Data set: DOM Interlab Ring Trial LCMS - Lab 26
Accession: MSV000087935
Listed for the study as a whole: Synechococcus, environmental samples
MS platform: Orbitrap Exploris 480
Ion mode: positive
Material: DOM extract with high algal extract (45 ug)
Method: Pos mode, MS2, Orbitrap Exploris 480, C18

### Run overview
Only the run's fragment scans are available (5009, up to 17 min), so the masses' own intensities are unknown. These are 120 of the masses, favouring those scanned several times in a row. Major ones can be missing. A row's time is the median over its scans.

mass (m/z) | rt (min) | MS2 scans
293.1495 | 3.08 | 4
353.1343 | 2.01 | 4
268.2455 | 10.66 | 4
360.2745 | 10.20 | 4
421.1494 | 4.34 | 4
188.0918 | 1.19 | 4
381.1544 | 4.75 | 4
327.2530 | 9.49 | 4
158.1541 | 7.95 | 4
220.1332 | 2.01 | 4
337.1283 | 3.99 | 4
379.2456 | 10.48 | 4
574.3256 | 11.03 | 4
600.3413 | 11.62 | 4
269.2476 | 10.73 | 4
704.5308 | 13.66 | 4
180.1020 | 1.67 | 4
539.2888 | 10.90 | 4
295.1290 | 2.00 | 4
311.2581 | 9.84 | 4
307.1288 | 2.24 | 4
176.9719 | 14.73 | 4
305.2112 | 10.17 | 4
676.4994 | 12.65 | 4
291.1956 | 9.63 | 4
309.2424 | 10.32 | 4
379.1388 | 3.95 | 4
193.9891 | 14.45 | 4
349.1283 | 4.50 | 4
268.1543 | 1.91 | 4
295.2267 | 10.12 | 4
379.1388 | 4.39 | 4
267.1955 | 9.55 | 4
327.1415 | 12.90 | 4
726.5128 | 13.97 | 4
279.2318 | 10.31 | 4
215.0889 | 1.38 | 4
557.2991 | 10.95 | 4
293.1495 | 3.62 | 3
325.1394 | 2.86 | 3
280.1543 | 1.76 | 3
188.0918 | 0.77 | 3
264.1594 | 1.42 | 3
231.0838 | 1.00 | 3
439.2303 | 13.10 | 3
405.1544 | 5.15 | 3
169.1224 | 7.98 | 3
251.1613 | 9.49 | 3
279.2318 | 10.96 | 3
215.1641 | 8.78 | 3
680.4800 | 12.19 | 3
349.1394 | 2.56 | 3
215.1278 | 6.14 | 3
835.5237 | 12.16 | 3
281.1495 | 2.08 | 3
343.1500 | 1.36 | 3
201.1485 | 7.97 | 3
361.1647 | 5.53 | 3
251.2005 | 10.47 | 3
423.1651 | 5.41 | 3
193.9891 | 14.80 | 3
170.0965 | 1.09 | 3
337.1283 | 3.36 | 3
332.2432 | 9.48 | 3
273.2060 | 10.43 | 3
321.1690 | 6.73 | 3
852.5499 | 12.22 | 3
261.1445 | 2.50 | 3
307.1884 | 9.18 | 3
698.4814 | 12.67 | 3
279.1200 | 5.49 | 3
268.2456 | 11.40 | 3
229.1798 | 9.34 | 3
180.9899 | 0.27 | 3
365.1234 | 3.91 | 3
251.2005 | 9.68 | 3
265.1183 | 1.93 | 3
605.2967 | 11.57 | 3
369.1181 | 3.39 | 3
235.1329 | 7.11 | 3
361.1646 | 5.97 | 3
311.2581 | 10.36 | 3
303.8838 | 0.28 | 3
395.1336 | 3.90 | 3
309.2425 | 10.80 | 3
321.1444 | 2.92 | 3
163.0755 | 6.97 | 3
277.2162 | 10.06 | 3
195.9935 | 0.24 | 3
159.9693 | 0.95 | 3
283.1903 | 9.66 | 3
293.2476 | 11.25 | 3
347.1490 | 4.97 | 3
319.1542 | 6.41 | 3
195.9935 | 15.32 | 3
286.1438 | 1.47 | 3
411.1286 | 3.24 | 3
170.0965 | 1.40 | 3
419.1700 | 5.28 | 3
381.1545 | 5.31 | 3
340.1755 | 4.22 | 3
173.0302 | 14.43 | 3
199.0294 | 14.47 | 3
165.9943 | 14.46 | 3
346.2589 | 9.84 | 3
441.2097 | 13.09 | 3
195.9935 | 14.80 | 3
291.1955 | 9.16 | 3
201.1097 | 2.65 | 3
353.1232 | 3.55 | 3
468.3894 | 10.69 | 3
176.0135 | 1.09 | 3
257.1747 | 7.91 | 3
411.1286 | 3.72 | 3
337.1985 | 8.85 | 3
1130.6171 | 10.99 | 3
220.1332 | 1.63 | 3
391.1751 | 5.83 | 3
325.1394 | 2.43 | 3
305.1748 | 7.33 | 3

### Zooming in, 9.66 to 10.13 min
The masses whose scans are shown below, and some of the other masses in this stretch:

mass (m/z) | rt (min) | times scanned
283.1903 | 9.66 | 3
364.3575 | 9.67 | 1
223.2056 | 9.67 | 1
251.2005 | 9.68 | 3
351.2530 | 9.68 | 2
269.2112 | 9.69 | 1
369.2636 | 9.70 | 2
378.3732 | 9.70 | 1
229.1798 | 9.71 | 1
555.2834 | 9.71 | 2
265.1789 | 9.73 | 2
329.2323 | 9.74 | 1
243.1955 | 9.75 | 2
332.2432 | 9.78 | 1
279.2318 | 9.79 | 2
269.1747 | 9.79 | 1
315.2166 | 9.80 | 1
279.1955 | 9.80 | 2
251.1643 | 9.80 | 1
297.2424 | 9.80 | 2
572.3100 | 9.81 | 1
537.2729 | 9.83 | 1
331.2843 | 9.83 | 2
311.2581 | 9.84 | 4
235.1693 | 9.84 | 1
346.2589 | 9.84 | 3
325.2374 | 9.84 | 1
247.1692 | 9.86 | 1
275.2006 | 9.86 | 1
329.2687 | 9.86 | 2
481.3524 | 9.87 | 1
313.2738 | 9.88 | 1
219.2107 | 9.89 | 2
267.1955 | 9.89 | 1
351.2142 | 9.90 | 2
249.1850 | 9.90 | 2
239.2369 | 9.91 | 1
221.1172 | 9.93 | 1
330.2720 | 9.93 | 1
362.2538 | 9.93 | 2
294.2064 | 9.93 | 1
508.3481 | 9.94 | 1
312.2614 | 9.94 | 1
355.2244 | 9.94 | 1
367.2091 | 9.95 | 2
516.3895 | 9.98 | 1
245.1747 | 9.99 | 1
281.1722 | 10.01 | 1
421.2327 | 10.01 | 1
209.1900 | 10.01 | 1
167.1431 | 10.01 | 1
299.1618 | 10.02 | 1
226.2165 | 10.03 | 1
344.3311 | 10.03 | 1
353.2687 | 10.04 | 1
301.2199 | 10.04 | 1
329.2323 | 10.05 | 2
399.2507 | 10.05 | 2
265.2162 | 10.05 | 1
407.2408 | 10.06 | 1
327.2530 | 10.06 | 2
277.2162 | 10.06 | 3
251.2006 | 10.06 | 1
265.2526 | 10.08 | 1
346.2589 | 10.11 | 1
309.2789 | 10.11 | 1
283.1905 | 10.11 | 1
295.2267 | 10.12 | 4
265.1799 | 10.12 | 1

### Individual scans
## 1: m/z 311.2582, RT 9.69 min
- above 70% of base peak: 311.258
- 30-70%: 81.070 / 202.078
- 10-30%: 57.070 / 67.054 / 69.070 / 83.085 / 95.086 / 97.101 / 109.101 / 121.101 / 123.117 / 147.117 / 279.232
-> Composition C19H35O3+; not identified further.
Fragment ions: 57.070 = C4H9+ | 67.054 = C5H7+ | 69.070 = C5H9+ | 81.070 = C6H9+ | 83.085 = C6H11+ | 95.086 = C7H11+ | 97.101 = C7H13+ | 109.101 = C8H13+ | 123.117 = C9H15+ | 147.117 = C11H15+ | 279.232 = C18H31O2+ (CH4O lost) | 311.258 = C19H35O3+ (precursor)

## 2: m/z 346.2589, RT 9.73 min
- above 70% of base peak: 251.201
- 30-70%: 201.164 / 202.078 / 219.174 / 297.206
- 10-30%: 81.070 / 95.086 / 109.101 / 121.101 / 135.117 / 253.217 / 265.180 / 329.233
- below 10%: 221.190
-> Ion C18H36NO5+, likely [M+NH4]+ of C18H32O5; structure open.
Fragment ions: 81.070 = C6H9+ | 95.086 = C7H11+ | 109.101 = C8H13+ | 135.117 = C10H15+ | 201.164 = C15H21+ | 219.174 = C15H23O+ | 221.190 = C15H25O+ | 251.201 = C16H27O2+ | 253.217 = C16H29O2+ (C2H7NO3 lost) | 265.180 = C16H25O3+ | 297.206 = C17H29O4+ | 329.233 = C18H33O5+ (NH3 lost)

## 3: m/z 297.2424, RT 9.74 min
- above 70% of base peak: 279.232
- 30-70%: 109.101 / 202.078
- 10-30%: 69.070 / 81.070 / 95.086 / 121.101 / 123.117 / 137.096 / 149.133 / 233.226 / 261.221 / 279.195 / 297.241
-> Ion C18H33O3+, likely [M+H]+ of C18H32O3; structure open.
Fragment ions: 69.070 = C5H9+ | 81.070 = C6H9+ | 95.086 = C7H11+ | 109.101 = C8H13+ | 123.117 = C9H15+ | 137.096 = C9H13O+ | 149.133 = C11H17+ | 233.226 = C17H29+ (CH2O2 + H2O lost) | 261.221 = C18H29O+ (2 H2O lost) | 279.232 = C18H31O2+ (H2O lost) | 297.241 = C18H33O3+ (precursor)

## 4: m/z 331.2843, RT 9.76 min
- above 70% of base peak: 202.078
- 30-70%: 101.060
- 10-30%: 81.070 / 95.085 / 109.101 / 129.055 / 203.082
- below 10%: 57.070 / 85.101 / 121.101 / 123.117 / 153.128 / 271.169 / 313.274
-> Tentative composition C19H39O4+.

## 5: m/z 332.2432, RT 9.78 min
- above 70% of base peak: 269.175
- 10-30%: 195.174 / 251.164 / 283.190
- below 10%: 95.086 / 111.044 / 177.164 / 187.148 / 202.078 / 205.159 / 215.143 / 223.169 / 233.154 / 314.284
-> Ion C17H34NO5+, likely [M+NH4]+ of C17H30O5; structure open.
Fragment ions: 111.044 = C6H7O2+ | 195.174 = C13H23O+ | 223.169 = C14H23O2+ | 251.164 = C15H23O3+ | 269.175 = C15H25O4+ | 283.190 = C16H27O4+

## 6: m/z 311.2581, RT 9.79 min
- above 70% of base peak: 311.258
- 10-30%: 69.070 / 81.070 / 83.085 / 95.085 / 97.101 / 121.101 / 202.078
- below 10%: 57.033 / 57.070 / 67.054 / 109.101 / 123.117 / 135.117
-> Composition C19H35O3+; not identified further. Possibly formed in the source.
Fragment ions: 57.033 = C3H5O+ | 57.070 = C4H9+ | 67.054 = C5H7+ | 69.070 = C5H9+ | 81.070 = C6H9+ | 83.085 = C6H11+ | 95.085 = C7H11+ | 97.101 = C7H13+ | 109.101 = C8H13+ | 123.117 = C9H15+ | 135.117 = C10H15+ | 311.258 = C19H35O3+ (precursor)

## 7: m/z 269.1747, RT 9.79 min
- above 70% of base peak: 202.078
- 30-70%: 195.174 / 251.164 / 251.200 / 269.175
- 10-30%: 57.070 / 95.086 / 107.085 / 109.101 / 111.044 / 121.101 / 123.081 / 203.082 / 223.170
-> Ion C15H25O4+, likely [M+H]+ of C15H24O4; structure open.
Fragment ions: 57.070 = C4H9+ | 95.086 = C7H11+ | 107.085 = C8H11+ | 109.101 = C8H13+ | 111.044 = C6H7O2+ | 195.174 = C13H23O+ (C2H2O3 lost) | 223.170 = C14H23O2+ (CH2O2 lost) | 251.164 = C15H23O3+ (H2O lost) | 269.175 = C15H25O4+ (precursor)

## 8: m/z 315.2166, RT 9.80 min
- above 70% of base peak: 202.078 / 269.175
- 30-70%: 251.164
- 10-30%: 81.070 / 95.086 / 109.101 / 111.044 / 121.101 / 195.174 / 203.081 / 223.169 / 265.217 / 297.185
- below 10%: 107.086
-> Elutes with scan 5, and the two masses fit one molecule, C17H30O5, as [M+NH4]+ there and [M+H]+ here. That would make the ion C17H31O5+.
Fragment ions: 81.070 = C6H9+ | 95.086 = C7H11+ | 107.086 = C8H11+ | 109.101 = C8H13+ | 111.044 = C6H7O2+ | 195.174 = C13H23O+ | 223.169 = C14H23O2+ (C3H8O3 lost) | 251.164 = C15H23O3+ | 269.175 = C15H25O4+ (C2H6O lost)

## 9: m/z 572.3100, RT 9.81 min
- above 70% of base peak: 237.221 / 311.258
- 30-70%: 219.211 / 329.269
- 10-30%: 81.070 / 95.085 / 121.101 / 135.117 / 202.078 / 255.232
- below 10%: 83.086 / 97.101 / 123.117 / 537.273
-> Probably SQMG 16:1, C25H46O11S, as [M+NH4]+.
Fragment ions: 81.070 = C6H9+ | 83.086 = C6H11+ | 95.085 = C7H11+ | 97.101 = C7H13+ | 123.117 = C9H15+ | 135.117 = C10H15+ | 219.211 = C16H27+ | 237.221 = C16H29O+ | 255.232 = C16H31O2+ | 311.258 = C19H35O3+ | 329.269 = C19H37O4+ | 537.273 = C25H45O10S+ (H2O + NH3 lost)

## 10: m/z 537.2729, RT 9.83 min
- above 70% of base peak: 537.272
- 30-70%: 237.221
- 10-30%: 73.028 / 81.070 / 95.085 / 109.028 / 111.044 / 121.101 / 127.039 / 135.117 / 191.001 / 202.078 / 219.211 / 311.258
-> Appears at about the same time as scan 9, and together they fit one molecule, C25H46O11S, as [M+NH4]+ there and [M+H-H2O]+ here. That would make the ion C25H45O10S+.
Fragment ions: 73.028 = C3H5O2+ | 81.070 = C6H9+ | 95.085 = C7H11+ | 109.028 = C6H5O2+ | 111.044 = C6H7O2+ | 127.039 = C6H7O3+ | 135.117 = C10H15+ | 191.001 = C6H7O5S+ | 219.211 = C16H27+ | 237.221 = C16H29O+ | 311.258 = C19H35O3+ | 537.272 = C25H45O10S+ (precursor)

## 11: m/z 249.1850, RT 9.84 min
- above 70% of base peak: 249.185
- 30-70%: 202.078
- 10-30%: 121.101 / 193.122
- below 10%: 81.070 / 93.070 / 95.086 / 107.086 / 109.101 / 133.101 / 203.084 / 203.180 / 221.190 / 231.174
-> Composition C16H25O2+; not identified further.
Fragment ions: 81.070 = C6H9+ | 93.070 = C7H9+ | 95.086 = C7H11+ | 107.086 = C8H11+ | 109.101 = C8H13+ | 133.101 = C10H13+ | 193.122 = C12H17O2+ (C4H8 lost) | 203.180 = C15H23+ (CH2O2 lost) | 221.190 = C15H25O+ (CO lost) | 231.174 = C16H23O+ (H2O lost) | 249.185 = C16H25O2+ (precursor)

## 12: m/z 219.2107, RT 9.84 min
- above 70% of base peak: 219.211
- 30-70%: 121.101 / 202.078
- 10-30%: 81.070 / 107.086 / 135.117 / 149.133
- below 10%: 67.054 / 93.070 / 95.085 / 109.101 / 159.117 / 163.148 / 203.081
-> Composition C16H27+; not identified further. Possibly formed in the source.
Fragment ions: 67.054 = C5H7+ | 81.070 = C6H9+ | 93.070 = C7H9+ | 95.085 = C7H11+ | 107.086 = C8H11+ | 109.101 = C8H13+ | 135.117 = C10H15+ (C6H12 lost) | 149.133 = C11H17+ (C5H10 lost) | 163.148 = C12H19+ (C4H8 lost) | 219.211 = C16H27+ (precursor)

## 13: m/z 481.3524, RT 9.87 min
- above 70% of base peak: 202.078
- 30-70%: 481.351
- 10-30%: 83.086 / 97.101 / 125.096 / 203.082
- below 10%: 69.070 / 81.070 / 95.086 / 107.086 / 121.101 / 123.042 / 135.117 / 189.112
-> Tentative composition C28H49O6+. This scan alone may not settle the call.

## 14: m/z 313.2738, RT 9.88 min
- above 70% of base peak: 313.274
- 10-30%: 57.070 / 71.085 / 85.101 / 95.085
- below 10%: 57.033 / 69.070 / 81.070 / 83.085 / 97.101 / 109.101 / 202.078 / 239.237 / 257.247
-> Composition C19H37O3+; not identified further.
Fragment ions: 57.033 = C3H5O+ | 57.070 = C4H9+ | 69.070 = C5H9+ | 71.085 = C5H11+ | 81.070 = C6H9+ | 83.085 = C6H11+ | 85.101 = C6H13+ | 95.085 = C7H11+ | 97.101 = C7H13+ | 109.101 = C8H13+ | 239.237 = C16H31O+ (C3H6O2 lost) | 257.247 = C16H33O2+ (C3H4O lost) | 313.274 = C19H37O3+ (precursor)

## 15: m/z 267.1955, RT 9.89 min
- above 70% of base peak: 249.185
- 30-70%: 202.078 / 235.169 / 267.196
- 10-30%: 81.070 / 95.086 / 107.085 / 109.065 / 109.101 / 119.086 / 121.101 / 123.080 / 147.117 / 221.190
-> Composition C16H27O3+; not identified further.
Chance of each structure for C16H26O3 [M+H]+: COC(=O)C=C(C)CCC=C(C)CCC1OC1(C)C: 8% | not listed: 92%
Fragment ions: 81.070 = C6H9+ | 95.086 = C7H11+ | 107.085 = C8H11+ | 109.065 = C7H9O+ | 109.101 = C8H13+ | 119.086 = C9H11+ | 147.117 = C11H15+ | 221.190 = C15H25O+ (CH2O2 lost) | 235.169 = C15H23O2+ (CH4O lost) | 249.185 = C16H25O2+ (H2O lost) | 267.196 = C16H27O3+ (precursor)

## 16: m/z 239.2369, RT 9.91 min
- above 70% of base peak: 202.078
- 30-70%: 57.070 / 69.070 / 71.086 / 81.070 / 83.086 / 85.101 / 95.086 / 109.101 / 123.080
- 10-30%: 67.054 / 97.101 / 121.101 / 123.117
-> Ion C16H31O+, likely [M+H]+ of C16H30O; structure open.
Fragment ions: 57.070 = C4H9+ | 67.054 = C5H7+ | 69.070 = C5H9+ | 71.086 = C5H11+ | 81.070 = C6H9+ | 83.086 = C6H11+ | 85.101 = C6H13+ | 95.086 = C7H11+ | 97.101 = C7H13+ | 109.101 = C8H13+ | 123.117 = C9H15+

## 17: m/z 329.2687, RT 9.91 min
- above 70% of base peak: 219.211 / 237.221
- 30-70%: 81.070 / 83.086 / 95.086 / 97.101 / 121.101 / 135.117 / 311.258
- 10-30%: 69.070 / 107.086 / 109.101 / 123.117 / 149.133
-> Ion C19H37O4+, likely [M+H]+ of C19H36O4; structure open. Class: Glycerolipids.
Fragment ions: 69.070 = C5H9+ | 81.070 = C6H9+ | 83.086 = C6H11+ | 95.086 = C7H11+ | 97.101 = C7H13+ | 107.086 = C8H11+ | 109.101 = C8H13+ | 123.117 = C9H15+ | 135.117 = C10H15+ | 149.133 = C11H17+ | 219.211 = C16H27+ | 237.221 = C16H29O+ (C3H8O3 lost) | 311.258 = C19H35O3+ (H2O lost)

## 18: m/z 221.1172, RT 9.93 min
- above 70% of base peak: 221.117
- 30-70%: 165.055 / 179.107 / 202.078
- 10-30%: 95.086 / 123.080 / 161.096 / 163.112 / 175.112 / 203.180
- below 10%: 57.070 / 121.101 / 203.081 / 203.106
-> Ion C13H17O3+, likely [M+H]+ of C13H16O3; structure open.
Fragment ions: 57.070 = C4H9+ | 95.086 = C7H11+ | 161.096 = C11H13O+ (C2H4O2 lost) | 163.112 = C11H15O+ (C2H2O2 lost) | 165.055 = C9H9O3+ (C4H8 lost) | 175.112 = C12H15O+ (CH2O2 lost) | 179.107 = C11H15O2+ (C2H2O lost) | 203.106 = C13H15O2+ (H2O lost) | 221.117 = C13H17O3+ (precursor)

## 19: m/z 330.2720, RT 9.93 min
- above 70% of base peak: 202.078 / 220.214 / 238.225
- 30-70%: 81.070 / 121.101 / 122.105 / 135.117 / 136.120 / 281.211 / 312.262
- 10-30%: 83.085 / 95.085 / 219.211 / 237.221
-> Composition C19H37O4+; not identified further. What was isolated is the M+1 isotope of that ion.

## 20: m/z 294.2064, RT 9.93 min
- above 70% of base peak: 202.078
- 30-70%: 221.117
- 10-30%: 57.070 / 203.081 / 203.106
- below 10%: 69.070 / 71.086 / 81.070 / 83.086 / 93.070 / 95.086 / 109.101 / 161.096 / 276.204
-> Ion C17H28NO3+, likely [M+NH4]+ of C17H24O3; structure open. Much of the strong signal is not assigned to this ion.

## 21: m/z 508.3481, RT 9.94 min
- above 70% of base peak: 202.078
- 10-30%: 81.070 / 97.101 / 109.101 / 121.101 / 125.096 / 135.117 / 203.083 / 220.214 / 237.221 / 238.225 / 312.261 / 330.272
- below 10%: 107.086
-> Low-mass fragments fit 135.117 C10H15+, 125.096 C8H13O+, 109.101 C8H13+, 107.086 C8H11+, 97.101 C7H13+, 81.070 C6H9+. No formula scored well. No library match.

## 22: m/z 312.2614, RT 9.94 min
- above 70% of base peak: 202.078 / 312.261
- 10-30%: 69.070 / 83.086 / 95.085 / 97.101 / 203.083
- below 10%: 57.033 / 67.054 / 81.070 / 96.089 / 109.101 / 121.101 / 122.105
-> Composition C19H35O3+; not identified further. What was isolated is the M+1 isotope of that ion.

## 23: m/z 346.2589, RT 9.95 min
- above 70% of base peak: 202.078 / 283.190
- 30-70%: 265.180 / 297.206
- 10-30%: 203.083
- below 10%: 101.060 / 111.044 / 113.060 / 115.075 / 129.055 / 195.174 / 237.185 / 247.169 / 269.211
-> Ion C18H36NO5+, likely [M+NH4]+ of C18H32O5; structure open.
Fragment ions: 101.060 = C5H9O2+ | 111.044 = C6H7O2+ | 113.060 = C6H9O2+ | 115.075 = C6H11O2+ | 129.055 = C6H9O3+ | 195.174 = C13H23O+ | 237.185 = C15H25O2+ | 247.169 = C16H23O2+ | 265.180 = C16H25O3+ | 269.211 = C16H29O3+ (C2H7NO2 lost) | 283.190 = C16H27O4+ | 297.206 = C17H29O4+

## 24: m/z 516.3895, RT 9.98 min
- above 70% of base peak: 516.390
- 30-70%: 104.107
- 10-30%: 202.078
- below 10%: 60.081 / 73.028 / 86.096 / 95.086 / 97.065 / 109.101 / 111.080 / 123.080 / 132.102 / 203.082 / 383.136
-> [M+H]+ of C28H53NO7; a weak lead is LDGCC 18:1, CCCCCCCCC=CCCCCCCCC(=O)OCC(O)COC(OCC[N+](C)(C)C)C(=O)[O-] or something close to it. This scan alone may not settle the call.
Fragment ions: 104.107 = C5H14NO+ | 132.102 = C6H14NO2+ | 516.390 = C28H54NO7+ (precursor)

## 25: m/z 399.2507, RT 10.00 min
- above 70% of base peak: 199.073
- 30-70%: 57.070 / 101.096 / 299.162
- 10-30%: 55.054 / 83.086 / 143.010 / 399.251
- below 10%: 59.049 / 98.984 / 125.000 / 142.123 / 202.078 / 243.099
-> [M+H]+ of C18H39O7P: Tri(butoxyethyl)phosphate, CCCCOCCOP(=O)(OCCOCCCC)OCCOCCCC.
Chance of each structure for C18H39O7P [M+H]+: Tri(butoxyethyl)phosphate, CCCCOCCOP(=O)(OCCOCCCC)OCCOCCCC: 97% | not listed: 3%
Fragment ions: 55.054 = C4H7+ | 57.070 = C4H9+ (piece *CCCC) | 59.049 = C3H7O+ | 83.086 = C6H11+ | 98.984 = H4O4P+ | 101.096 = C6H13O+ (piece *CCOCCCC) | 125.000 = C2H6O4P+ | 143.010 = C2H8O5P+ | 199.073 = C6H16O5P+ | 299.162 = C12H28O6P+ (piece *OP(=O)(OCCOCCCC)OCCOCCCC) | 399.251 = C18H40O7P+ (precursor)

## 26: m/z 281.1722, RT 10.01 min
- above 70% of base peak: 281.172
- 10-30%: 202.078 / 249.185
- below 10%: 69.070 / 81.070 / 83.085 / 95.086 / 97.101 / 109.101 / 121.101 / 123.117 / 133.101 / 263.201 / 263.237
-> Tentative composition C14H26NaO4+. This scan alone may not settle the call.
Fragment ions: 69.070 = C5H9+ | 81.070 = C6H9+ | 83.085 = C6H11+ | 95.086 = C7H11+ | 97.101 = C7H13+ | 109.101 = C8H13+ | 123.117 = C9H15+ | 133.101 = C10H13+ | 281.172 = C14H26NaO4+ (precursor)

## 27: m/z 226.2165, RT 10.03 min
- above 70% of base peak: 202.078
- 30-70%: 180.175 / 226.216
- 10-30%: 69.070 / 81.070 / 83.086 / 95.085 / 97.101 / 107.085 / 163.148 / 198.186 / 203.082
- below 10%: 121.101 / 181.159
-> Ion C14H28NO+, likely [M+H]+ of C14H27NO; structure open.
Fragment ions: 69.070 = C5H9+ | 81.070 = C6H9+ | 83.086 = C6H11+ | 95.085 = C7H11+ | 97.101 = C7H13+ | 107.085 = C8H11+ | 163.148 = C12H19+ | 180.175 = C12H22N+ (C2H6O lost) | 181.159 = C12H21O+ (C2H7N lost) | 198.186 = C12H24NO+ (C2H4 lost) | 226.216 = C14H28NO+ (precursor)

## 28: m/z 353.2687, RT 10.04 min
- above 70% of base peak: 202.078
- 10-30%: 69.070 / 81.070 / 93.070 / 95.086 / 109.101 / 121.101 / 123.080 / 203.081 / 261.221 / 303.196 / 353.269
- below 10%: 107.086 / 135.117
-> Ion C21H37O4+, likely [M+H]+ of C21H36O4; structure open.

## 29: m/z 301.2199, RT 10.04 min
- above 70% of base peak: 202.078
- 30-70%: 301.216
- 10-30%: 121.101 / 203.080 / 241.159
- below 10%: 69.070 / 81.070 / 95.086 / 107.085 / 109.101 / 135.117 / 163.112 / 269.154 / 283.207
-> Low-mass fragments fit 109.101 C8H13+, 95.086 C7H11+, 81.070 C6H9+, 69.070 C5H9+. No formula scored well. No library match.

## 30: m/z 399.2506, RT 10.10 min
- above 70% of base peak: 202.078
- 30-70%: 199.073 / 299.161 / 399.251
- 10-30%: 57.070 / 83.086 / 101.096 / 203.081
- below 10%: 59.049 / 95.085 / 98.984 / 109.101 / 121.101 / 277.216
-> Likely Tri(butoxyethyl)phosphate, CCCCOCCOP(=O)(OCCOCCCC)OCCOCCCC (C18H39O7P, [M+H]+).
Chance of each structure for C18H39O7P [M+H]+: Tri(butoxyethyl)phosphate, CCCCOCCOP(=O)(OCCOCCCC)OCCOCCCC: 76% | tris[2-(2-methylpropoxy)ethyl] phosphate, CC(C)COCCOP(=O)(OCCOCC(C)C)OCCOCC(C)C: 3% | not listed: 21%
Fragment ions: 57.070 = C4H9+ (piece *CCCC) | 59.049 = C3H7O+ | 83.086 = C6H11+ | 95.085 = C7H11+ | 98.984 = H4O4P+ | 101.096 = C6H13O+ (piece *CCOCCCC) | 109.101 = C8H13+ | 199.073 = C6H16O5P+ | 299.161 = C12H28O6P+ (piece *OP(=O)(OCCOCCCC)OCCOCCCC) | 399.251 = C18H40O7P+ (precursor)

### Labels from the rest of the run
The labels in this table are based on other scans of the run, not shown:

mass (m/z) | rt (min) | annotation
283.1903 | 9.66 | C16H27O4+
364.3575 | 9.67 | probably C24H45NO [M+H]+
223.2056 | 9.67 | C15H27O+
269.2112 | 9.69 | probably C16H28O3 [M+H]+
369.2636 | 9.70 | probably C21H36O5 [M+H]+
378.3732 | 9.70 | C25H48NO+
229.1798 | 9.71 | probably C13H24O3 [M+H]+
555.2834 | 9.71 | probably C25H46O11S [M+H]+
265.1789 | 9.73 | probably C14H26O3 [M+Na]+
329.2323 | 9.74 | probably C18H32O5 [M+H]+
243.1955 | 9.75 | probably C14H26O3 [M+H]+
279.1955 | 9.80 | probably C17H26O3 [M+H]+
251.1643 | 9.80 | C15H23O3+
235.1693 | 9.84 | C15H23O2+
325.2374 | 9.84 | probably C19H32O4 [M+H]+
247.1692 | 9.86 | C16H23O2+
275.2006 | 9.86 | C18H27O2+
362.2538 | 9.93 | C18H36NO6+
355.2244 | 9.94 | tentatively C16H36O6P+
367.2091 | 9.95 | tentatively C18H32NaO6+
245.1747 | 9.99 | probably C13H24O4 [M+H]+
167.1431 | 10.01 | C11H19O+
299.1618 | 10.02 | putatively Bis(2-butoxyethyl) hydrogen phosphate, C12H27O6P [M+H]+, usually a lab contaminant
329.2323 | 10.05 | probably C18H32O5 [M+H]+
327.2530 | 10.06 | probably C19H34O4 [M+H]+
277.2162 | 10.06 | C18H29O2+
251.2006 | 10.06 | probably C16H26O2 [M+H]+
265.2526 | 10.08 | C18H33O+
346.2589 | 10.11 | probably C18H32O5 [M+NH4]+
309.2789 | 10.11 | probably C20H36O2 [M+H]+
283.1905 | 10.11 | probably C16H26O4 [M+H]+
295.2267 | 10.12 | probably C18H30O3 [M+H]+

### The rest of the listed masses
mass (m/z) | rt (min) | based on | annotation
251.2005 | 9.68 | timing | probably [M+H-H2O]+ of the molecule that gives 269.2112 (C16H28O3)
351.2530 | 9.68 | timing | probably [M+H-H2O]+ of the molecule that gives 369.2636 (C21H36O5)
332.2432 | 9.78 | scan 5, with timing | probably [M+NH4]+ of the molecule that gives 315.2166 (C17H30O5)
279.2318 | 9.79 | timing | probably [M+H-H2O]+ of the molecule that gives 297.2424 (C18H32O3)
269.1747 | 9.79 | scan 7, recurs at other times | probably C15H24O4 [M+H]+ (perhaps background, or a peak's tail)
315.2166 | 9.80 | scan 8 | probably C17H30O5 [M+H]+
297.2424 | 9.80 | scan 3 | probably C18H32O3 [M+H]+
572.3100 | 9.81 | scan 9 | likely SQMG 16:1, C25H46O11S [M+NH4]+
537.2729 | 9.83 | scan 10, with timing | probably [M+H-H2O]+ of the molecule that gives 572.3100 (likely SQMG 16:1)
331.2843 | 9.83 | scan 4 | tentatively C19H39O4+
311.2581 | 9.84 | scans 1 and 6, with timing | probably [M+H-H2O]+ of the molecule that gives 329.2687 (C19H36O4)
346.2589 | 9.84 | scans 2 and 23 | probably C18H32O5 [M+NH4]+
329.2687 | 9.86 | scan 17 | probably C19H36O4 [M+H]+
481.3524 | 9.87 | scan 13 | tentatively C28H49O6+
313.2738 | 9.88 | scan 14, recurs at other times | C19H37O3+ (perhaps background, or a peak's tail)
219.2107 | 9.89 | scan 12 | C16H27+
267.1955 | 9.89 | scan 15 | C16H27O3+
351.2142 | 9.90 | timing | probably [M+Na]+ of the molecule that gives 346.2589 (C18H32O5)
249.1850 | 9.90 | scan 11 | C16H25O2+
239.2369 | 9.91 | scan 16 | probably C16H30O [M+H]+
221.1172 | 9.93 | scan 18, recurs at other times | probably C13H16O3 [M+H]+ (perhaps background, or a peak's tail)
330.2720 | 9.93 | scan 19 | perhaps an isotope peak of C19H37O4+
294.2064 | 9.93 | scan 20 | probably C17H24O3 [M+NH4]+ (the spectrum may be mixed)
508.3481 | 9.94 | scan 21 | no label
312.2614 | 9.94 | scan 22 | perhaps an isotope peak of C19H35O3+
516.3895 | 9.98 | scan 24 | tentatively LDGCC 18:1 or an isomer, C28H53NO7 [M+H]+
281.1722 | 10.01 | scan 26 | tentatively C14H26NaO4+
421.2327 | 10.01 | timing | probably [M+Na]+ of the molecule that gives 399.2507 (Tri(butoxyethyl)phosphate), usually a lab contaminant
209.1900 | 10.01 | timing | probably [M+H-NH3]+ of the molecule that gives 226.2165 (C14H27NO)
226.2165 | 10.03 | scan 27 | probably C14H27NO [M+H]+
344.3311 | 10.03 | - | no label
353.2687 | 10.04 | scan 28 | probably C21H36O4 [M+H]+
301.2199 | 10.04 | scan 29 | no label
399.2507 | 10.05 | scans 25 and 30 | Tri(butoxyethyl)phosphate, C18H39O7P [M+H]+, usually a lab contaminant
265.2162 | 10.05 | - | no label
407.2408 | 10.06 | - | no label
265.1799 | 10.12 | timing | probably [M+H-H2O]+ of the molecule that gives 283.1905 (C16H26O4)

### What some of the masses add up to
- At 9.69 min, 2 masses probably come from one molecule, C16H28O3: 269.2112 [M+H]+ and 251.2005 [M+H-H2O]+.
- At 9.70 min, 2 masses probably come from one molecule, C21H36O5: 369.2636 [M+H]+ and 351.2530 [M+H-H2O]+.
- At 9.80 min, 2 masses probably come from one molecule, C17H30O5: 315.2166 [M+H]+ and 332.2432 [M+NH4]+.
- At 9.80 min, 2 masses probably come from one molecule, C18H32O3: 297.2424 [M+H]+ and 279.2318 [M+H-H2O]+.
- At 9.81 min, 2 masses probably come from one molecule, likely SQMG 16:1 (C25H46O11S): 572.3100 [M+NH4]+ and 537.2729 [M+H-H2O]+.
- At 9.84 min, 2 masses probably come from one molecule, C18H32O5: 346.2589 [M+NH4]+ and 351.2142 [M+Na]+.
- At 9.86 min, 2 masses probably come from one molecule, C19H36O4: 329.2687 [M+H]+ and 311.2581 [M+H-H2O]+.
- At 10.03 min, 2 masses probably come from one molecule, C14H27NO: 226.2165 [M+H]+ and 209.1900 [M+H-NH3]+.
- At 10.05 min, 2 masses probably come from one molecule, Tri(butoxyethyl)phosphate (C18H39O7P), usually a lab contaminant: 399.2507 [M+H]+ and 421.2327 [M+Na]+.
- At 10.11 min, 2 masses probably come from one molecule, C16H26O4: 283.1905 [M+H]+ and 265.1799 [M+H-H2O]+.